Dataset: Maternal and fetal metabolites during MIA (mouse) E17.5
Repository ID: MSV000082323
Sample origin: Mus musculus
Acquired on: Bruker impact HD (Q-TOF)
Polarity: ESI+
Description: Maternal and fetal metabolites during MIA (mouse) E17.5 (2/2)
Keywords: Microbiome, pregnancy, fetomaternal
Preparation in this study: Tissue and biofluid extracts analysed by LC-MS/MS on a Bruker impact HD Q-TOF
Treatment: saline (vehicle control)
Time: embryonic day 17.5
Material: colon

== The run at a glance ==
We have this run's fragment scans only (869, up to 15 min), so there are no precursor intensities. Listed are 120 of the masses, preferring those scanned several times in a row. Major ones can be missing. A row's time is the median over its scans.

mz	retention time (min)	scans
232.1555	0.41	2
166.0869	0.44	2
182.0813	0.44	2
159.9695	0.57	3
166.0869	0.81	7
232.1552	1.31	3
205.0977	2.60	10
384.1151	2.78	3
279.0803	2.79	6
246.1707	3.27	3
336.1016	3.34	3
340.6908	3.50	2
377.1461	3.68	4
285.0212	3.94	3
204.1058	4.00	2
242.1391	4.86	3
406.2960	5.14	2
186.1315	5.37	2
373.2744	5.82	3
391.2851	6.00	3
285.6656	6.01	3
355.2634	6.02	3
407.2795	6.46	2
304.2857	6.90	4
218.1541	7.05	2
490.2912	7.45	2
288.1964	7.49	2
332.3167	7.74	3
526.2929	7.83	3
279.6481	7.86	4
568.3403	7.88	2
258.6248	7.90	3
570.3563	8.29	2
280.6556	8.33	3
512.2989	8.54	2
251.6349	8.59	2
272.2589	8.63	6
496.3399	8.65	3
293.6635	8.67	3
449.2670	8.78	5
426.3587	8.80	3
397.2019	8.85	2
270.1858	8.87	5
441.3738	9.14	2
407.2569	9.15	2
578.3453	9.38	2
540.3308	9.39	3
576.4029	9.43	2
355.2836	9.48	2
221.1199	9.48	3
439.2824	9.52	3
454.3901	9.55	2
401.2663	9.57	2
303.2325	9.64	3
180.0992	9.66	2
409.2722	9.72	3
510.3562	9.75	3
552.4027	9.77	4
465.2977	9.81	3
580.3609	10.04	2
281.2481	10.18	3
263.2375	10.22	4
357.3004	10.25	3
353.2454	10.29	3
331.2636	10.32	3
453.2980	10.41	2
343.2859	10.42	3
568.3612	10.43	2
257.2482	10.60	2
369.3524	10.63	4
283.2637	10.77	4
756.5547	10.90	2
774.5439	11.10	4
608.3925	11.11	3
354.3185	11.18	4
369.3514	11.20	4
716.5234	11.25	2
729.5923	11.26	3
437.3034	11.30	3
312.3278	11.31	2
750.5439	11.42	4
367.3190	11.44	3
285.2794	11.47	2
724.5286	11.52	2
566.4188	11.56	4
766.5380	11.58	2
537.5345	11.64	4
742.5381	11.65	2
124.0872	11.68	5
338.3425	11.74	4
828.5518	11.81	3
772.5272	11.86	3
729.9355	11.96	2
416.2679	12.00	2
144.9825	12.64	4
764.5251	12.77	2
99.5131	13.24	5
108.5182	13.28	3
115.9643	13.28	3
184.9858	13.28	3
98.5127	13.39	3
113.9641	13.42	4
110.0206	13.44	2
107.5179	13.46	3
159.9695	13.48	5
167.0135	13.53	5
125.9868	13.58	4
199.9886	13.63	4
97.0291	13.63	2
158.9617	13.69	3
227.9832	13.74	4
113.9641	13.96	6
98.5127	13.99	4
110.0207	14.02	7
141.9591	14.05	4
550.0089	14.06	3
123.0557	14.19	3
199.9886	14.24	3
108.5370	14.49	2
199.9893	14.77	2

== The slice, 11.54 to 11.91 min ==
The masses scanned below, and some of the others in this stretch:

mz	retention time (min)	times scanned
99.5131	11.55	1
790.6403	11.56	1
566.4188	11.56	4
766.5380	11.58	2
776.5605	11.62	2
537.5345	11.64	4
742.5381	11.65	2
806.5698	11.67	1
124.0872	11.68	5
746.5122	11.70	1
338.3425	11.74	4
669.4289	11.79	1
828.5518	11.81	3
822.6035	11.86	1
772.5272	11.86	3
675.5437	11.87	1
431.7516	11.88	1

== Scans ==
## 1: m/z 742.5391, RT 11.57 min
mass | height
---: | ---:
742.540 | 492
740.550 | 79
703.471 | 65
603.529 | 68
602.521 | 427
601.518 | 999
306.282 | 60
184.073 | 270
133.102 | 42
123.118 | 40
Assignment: Composition C41H77NO8P+; not identified further.

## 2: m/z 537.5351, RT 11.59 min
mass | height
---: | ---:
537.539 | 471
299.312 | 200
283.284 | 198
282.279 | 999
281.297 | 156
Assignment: Likely formula C34H68N2O2 ([M+H]+, ion C34H69N2O2+). This scan alone may not settle the call. Estimated probability 0.71.
Structure candidates for C34H68N2O2 [M+H]+, most likely first: 0.27 N-[2-(hexadecanoylamino)ethyl]hexadecanamide, CCCCCCCCCCCCCCCC(=O)NCCNC(=O)CCCCCCCCCCCCCCC | 0.03 2-hexyl-N-[2-(2-hexyldecanoylamino)ethyl]decanamide, CCCCCCCCC(CCCCCC)C(=O)NCCNC(=O)C(CCCCCC)CCCCCCCC | 0.70 something else
Fragment ions: 537.539 C34H69N2O2+ (precursor) | 282.279 C18H36NO+ | 281.297 C18H37N2+

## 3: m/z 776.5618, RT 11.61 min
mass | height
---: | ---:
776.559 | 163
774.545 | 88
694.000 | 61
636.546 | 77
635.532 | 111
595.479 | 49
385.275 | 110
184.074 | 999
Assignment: Best ion formula, uncertain: C45H79NO7P+.
Fragment ions: 776.559 C45H79NO7P+ (precursor) | 385.275 C25H37O3+ | 184.074 C5H15NO4P+

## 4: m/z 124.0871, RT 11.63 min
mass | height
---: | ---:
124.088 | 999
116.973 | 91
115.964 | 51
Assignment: Best ion formula, uncertain: C6H10N3+. This scan alone may not settle the call.

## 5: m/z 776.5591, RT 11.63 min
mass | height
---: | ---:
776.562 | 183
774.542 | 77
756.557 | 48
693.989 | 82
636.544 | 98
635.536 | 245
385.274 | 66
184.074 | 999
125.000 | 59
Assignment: Composition C45H79NO7P+; not identified further. Estimated probability 0.98. Likely class: Glycerophospholipids.
Fragment ions: 776.562 C45H79NO7P+ (precursor) | 184.074 C5H15NO4P+ | 125.000 C2H6O4P+

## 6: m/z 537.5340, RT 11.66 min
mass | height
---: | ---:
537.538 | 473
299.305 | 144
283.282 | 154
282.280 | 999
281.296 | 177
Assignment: [M+H]+ of C34H68N2O2; a weak lead is N-[2-(hexadecanoylamino)ethyl]hexadecanamide, CCCCCCCCCCCCCCCC(=O)NCCNC(=O)CCCCCCCCCCCCCCC or something close to it. Estimated probability 0.51. Likely class: Fatty Acyls.
Structure candidates for C34H68N2O2 [M+H]+, most likely first: 0.40 N-[2-(hexadecanoylamino)ethyl]hexadecanamide, CCCCCCCCCCCCCCCC(=O)NCCNC(=O)CCCCCCCCCCCCCCC | 0.60 something else
Fragment ions: 537.538 C34H69N2O2+ (precursor) | 282.280 C18H36NO+ | 281.296 C18H37N2+

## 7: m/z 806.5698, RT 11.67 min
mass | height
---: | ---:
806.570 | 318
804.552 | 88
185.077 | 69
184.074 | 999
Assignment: Probably PC 38:6, C46H80NO8P, as [M+H]+. This scan alone may not settle the call. Estimated probability 0.72.
Fragment ions: 806.570 C46H81NO8P+ (precursor) | 184.074 C5H15NO4P+

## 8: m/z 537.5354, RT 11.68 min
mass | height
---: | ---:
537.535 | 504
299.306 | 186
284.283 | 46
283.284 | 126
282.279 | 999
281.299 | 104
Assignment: Likely formula C34H68N2O2 ([M+H]+, ion C34H69N2O2+). This scan alone may not settle the call. Estimated probability 0.78.
Structure candidates for C34H68N2O2 [M+H]+, most likely first: 0.27 N-[2-(hexadecanoylamino)ethyl]hexadecanamide, CCCCCCCCCCCCCCCC(=O)NCCNC(=O)CCCCCCCCCCCCCCC | 0.03 2-hexyl-N-[2-(2-hexyldecanoylamino)ethyl]decanamide, CCCCCCCCC(CCCCCC)C(=O)NCCNC(=O)C(CCCCCC)CCCCCCCC | 0.70 something else
Fragment ions: 537.535 C34H69N2O2+ (precursor) | 299.306 C18H39N2O+ | 282.279 C18H36NO+

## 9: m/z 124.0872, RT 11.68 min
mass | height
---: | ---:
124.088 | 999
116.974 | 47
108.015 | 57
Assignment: Best ion formula, uncertain: C6H10N3+. This scan alone may not settle the call.

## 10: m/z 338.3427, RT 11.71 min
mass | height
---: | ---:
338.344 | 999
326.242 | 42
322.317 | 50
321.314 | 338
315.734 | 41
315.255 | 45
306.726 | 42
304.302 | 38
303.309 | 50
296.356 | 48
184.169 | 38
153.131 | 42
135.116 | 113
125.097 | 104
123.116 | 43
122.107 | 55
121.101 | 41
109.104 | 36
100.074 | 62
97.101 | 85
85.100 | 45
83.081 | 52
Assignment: Best ion formula, uncertain: C22H44NO+.

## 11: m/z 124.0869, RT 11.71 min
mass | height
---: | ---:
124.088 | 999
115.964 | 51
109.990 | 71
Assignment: Composition C6H10N3+; not identified further. This scan alone may not settle the call.

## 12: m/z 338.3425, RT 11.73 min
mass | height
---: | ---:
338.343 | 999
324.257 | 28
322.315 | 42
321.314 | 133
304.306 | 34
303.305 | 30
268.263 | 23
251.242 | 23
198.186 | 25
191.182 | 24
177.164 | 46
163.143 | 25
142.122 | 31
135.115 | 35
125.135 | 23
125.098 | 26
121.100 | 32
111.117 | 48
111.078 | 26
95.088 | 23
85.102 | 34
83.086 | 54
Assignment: Composition C22H44NO+; not identified further.

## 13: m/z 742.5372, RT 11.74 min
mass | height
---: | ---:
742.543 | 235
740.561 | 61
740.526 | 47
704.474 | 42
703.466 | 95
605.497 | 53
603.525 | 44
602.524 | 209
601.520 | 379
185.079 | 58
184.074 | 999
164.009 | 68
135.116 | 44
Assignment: Composition C41H77NO8P+; not identified further. Estimated probability 0.99. Likely class: Glycerophospholipids.
Fragment ions: 742.543 C41H77NO8P+ (precursor) | 601.520 C39H69O4+ | 184.074 C5H15NO4P+

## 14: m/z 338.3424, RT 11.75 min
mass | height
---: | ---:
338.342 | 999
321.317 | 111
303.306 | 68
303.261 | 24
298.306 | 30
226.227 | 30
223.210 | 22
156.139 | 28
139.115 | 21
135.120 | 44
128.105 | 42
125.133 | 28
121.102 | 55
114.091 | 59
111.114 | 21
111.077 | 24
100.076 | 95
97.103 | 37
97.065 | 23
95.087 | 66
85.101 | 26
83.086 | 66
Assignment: Probably FA 22:1 amide, C22H43NO, as [M+H]+.

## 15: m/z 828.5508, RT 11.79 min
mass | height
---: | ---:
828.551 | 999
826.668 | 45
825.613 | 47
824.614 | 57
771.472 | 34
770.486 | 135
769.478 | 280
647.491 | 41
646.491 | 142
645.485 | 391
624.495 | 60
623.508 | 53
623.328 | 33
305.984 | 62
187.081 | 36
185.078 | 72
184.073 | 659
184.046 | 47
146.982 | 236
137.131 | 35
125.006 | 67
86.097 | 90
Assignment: Best ion formula, uncertain: C46H80NNaO8P+. Estimated probability 0.89. Likely class: Glycerophospholipids.
Fragment ions: 828.551 C46H80NNaO8P+ (precursor) | 770.486 C43H72NaO8P+• | 769.478 C43H71NaO8P+ | 623.508 C41H67O4+ | 146.982 C2H5NaO4P+ | 86.097 C5H12N+

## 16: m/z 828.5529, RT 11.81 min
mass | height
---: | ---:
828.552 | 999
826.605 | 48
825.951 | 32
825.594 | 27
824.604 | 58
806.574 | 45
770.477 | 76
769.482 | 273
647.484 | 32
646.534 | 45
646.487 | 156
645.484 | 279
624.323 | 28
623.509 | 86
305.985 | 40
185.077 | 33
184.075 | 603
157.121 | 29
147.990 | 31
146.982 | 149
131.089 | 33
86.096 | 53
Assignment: Best ion formula, uncertain: C46H80NNaO8P+. Estimated probability 0.89. Likely class: Glycerophospholipids.
Fragment ions: 828.552 C46H80NNaO8P+ (precursor) | 770.477 C42H70NNaO8P+ | 769.482 C43H71NaO8P+ | 146.982 C2H5NaO4P+

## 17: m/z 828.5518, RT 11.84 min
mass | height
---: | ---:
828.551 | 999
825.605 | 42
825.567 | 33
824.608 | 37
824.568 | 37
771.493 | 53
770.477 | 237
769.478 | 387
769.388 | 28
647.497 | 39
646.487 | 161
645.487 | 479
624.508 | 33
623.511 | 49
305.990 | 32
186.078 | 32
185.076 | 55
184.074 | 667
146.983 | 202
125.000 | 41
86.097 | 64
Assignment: Best ion formula, uncertain: C46H80NNaO8P+. Estimated probability 0.89. Likely class: Glycerophospholipids.
Fragment ions: 828.551 C46H80NNaO8P+ (precursor) | 770.477 C42H70NNaO8P+ | 769.478 C43H71NaO8P+ | 146.983 C2H5NaO4P+ | 86.097 C5H12N+

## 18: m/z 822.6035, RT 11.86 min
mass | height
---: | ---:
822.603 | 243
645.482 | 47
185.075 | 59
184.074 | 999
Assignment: Best ion formula, uncertain: C47H85NO8P+.
Fragment ions: 822.603 C47H85NO8P+ (precursor) | 184.074 C5H15NO4P+

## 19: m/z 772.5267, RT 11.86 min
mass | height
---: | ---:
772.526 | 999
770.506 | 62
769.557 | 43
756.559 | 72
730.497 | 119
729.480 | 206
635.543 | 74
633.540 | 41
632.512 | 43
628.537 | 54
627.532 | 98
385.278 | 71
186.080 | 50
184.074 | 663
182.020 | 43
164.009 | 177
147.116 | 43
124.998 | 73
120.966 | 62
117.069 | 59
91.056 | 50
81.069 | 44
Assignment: Composition C43H76NNaO7P+; not identified further. Estimated probability 0.97. Likely class: Glycerophospholipids. Another ion of the same compound would help confirm this.
Fragment ions: 772.526 C43H76NNaO7P+ (precursor) | 730.497 C41H72NaO7P+• | 635.543 C39H74NO3P+• | 633.540 C40H74O3P+ | 627.532 C39H72NaO4+ | 385.278 C28H35N+• | 182.020 C2H10NNaO5P+ | 164.009 C2H8NNaO4P+ | 147.116 C11H15+ | 91.056 C7H7+

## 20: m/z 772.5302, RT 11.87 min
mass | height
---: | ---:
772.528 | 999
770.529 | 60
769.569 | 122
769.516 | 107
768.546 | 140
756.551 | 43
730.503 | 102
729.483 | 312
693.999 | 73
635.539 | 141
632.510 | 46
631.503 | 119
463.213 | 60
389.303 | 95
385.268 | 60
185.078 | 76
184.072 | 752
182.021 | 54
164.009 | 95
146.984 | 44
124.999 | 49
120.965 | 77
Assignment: Best ion formula, uncertain: C45H75NO7P+.

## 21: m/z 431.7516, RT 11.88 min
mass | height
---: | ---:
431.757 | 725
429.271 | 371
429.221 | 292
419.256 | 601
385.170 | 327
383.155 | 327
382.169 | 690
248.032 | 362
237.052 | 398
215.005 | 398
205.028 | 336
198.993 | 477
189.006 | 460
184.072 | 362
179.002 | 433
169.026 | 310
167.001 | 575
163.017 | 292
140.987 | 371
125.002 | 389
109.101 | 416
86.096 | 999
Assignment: Low-mass fragments fit 109.101 C8H13+, 86.096 C5H12N+. No formula scored well. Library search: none.

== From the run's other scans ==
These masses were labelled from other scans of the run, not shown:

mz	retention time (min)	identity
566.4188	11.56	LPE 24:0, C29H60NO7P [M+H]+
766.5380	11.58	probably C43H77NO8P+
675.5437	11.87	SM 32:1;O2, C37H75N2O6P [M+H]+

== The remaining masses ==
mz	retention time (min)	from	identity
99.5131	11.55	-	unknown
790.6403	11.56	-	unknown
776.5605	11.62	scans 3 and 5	tentatively C45H79NO7P+
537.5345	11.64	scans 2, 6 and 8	tentatively N-[2-(hexadecanoylamino)ethyl]hexadecanamide or an isomer, C34H68N2O2 [M+H]+, usually a lab contaminant
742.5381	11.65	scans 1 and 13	probably C41H77NO8P+
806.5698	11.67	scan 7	likely PC 38:6, C46H80NO8P [M+H]+
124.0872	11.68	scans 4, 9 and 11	tentatively C6H10N3+
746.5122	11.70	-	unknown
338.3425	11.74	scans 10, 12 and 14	likely FA 22:1 amide, C22H43NO [M+H]+, usually a lab contaminant
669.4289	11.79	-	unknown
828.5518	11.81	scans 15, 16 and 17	tentatively C46H80NNaO8P+
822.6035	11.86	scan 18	tentatively C47H85NO8P+
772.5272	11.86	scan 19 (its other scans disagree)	probably C43H76NNaO7P+
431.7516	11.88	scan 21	unknown